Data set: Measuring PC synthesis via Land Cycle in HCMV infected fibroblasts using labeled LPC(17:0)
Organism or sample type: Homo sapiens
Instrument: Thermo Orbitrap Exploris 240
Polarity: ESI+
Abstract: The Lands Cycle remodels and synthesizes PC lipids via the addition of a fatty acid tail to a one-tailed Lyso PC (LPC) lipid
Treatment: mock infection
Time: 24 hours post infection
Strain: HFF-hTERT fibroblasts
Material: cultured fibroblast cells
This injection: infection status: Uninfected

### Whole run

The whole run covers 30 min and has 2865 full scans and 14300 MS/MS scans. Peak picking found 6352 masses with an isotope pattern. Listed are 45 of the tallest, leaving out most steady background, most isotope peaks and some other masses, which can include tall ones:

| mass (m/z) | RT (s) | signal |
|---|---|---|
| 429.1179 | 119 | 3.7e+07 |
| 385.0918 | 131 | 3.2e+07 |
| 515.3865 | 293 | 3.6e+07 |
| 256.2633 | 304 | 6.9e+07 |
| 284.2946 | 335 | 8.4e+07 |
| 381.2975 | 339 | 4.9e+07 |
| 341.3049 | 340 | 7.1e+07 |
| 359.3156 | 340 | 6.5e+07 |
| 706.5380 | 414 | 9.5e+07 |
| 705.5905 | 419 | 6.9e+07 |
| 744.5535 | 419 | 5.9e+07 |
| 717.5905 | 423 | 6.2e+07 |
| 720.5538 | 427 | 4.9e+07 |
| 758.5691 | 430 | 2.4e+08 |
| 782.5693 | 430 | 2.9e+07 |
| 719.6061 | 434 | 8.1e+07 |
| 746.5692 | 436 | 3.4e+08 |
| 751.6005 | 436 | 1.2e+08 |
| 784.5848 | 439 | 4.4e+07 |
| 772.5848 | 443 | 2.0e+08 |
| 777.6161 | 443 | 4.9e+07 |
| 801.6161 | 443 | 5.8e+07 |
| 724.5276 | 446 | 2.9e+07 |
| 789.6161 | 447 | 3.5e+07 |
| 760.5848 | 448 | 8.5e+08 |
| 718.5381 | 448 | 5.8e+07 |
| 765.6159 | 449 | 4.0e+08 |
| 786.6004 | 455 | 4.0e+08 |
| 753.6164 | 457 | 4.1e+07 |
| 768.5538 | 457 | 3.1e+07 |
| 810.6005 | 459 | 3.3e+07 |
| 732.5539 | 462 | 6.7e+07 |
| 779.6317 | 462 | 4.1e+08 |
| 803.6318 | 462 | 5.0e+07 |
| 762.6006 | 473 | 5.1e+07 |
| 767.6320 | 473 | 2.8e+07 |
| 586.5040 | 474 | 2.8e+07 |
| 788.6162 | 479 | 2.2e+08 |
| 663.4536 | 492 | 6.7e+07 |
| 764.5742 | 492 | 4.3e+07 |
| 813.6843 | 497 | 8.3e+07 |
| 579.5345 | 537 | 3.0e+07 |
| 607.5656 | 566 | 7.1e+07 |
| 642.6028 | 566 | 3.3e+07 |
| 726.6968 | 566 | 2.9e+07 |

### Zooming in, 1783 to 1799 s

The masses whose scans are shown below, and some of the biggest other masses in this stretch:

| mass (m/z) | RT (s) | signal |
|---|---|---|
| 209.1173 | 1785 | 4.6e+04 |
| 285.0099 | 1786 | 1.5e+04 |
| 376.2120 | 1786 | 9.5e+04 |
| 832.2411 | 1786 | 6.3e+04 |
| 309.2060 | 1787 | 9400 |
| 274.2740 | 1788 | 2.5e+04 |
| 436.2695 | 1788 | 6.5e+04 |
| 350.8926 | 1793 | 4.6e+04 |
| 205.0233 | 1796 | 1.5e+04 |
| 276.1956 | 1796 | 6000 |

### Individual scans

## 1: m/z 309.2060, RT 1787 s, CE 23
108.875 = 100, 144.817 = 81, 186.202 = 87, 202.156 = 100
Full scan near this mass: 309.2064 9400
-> Ion formula probably C18H29O4+. Some main peaks are unassigned, so the spectrum may be mixed.

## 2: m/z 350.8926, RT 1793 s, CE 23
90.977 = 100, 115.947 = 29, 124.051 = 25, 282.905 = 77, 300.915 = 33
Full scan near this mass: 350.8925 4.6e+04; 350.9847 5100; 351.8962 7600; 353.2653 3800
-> Likely inorganic or metal-containing ion.

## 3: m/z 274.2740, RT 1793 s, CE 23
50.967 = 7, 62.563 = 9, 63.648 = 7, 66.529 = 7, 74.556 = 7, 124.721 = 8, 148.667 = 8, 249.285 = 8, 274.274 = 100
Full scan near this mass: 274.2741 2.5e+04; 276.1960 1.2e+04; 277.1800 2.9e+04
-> Ion formula probably C16H36NO2+. This scan alone may not settle the call.

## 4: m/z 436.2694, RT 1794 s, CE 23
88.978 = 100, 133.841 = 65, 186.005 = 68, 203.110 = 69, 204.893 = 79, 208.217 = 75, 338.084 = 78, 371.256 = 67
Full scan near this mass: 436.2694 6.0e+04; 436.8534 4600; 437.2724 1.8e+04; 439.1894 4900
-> Ion formula probably C24H38NO6+. This scan alone may not settle the call. Some main peaks are unassigned, so the spectrum may be mixed.

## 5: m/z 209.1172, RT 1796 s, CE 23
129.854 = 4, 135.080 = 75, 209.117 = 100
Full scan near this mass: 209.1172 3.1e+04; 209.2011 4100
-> Composition C12H17O3+; not identified further. This scan alone may not settle the call.
Fragment ions: 135.080 = C9H11O+ (loss of C3H6O2) | 209.117 = C12H17O3+ precursor

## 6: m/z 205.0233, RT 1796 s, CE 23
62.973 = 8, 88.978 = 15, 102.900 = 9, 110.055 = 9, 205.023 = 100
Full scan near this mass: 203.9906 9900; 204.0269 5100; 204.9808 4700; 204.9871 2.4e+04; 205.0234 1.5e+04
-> Likely inorganic or metal-containing ion. The spectrum may be mixed.

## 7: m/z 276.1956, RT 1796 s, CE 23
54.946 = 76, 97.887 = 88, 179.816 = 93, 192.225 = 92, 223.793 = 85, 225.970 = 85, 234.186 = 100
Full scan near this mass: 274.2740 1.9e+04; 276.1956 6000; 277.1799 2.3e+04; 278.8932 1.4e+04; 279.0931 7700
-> Ion formula probably C17H26NO2+. Some main peaks are unassigned, so the spectrum may be mixed.

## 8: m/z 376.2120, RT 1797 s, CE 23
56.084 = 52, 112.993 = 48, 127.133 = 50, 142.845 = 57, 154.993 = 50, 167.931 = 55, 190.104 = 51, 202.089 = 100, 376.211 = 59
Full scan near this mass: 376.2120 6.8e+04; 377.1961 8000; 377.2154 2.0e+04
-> Ion formula probably C21H30NO5+. Another ion of the same compound would help confirm this. Some main peaks are unassigned, so the spectrum may be mixed.

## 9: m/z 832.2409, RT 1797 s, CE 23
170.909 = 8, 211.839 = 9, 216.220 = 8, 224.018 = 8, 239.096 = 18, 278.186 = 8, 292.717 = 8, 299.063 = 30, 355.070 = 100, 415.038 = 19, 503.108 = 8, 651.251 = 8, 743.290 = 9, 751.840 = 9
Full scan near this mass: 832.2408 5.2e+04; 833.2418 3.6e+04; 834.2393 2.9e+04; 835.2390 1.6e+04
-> Likely siloxane background ion. This scan alone may not settle the call.

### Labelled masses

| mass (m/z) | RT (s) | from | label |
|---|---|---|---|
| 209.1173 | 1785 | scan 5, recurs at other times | probably C12H17O3+ (perhaps background, or a peak's tail) |
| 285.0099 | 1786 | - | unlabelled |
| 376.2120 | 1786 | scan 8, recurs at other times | tentatively C21H30NO5+ (the spectrum may be mixed) (perhaps background, or a peak's tail) |
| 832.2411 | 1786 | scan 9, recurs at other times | probably a siloxane background ion (perhaps background, or a peak's tail) |
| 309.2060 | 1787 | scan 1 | tentatively C18H29O4+ (the spectrum may be mixed) |
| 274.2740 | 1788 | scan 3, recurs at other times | tentatively C16H36NO2+ (perhaps background, or a peak's tail) |
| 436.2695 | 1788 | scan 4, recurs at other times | tentatively C24H38NO6+ (the spectrum may be mixed) (perhaps background, or a peak's tail) |
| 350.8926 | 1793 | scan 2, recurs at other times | probably an inorganic or metal-containing ion (perhaps background, or a peak's tail) |
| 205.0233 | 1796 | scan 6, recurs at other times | probably an inorganic or metal-containing ion (perhaps background, or a peak's tail) |
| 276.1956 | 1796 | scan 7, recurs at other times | tentatively C17H26NO2+ (the spectrum may be mixed) (perhaps background, or a peak's tail) |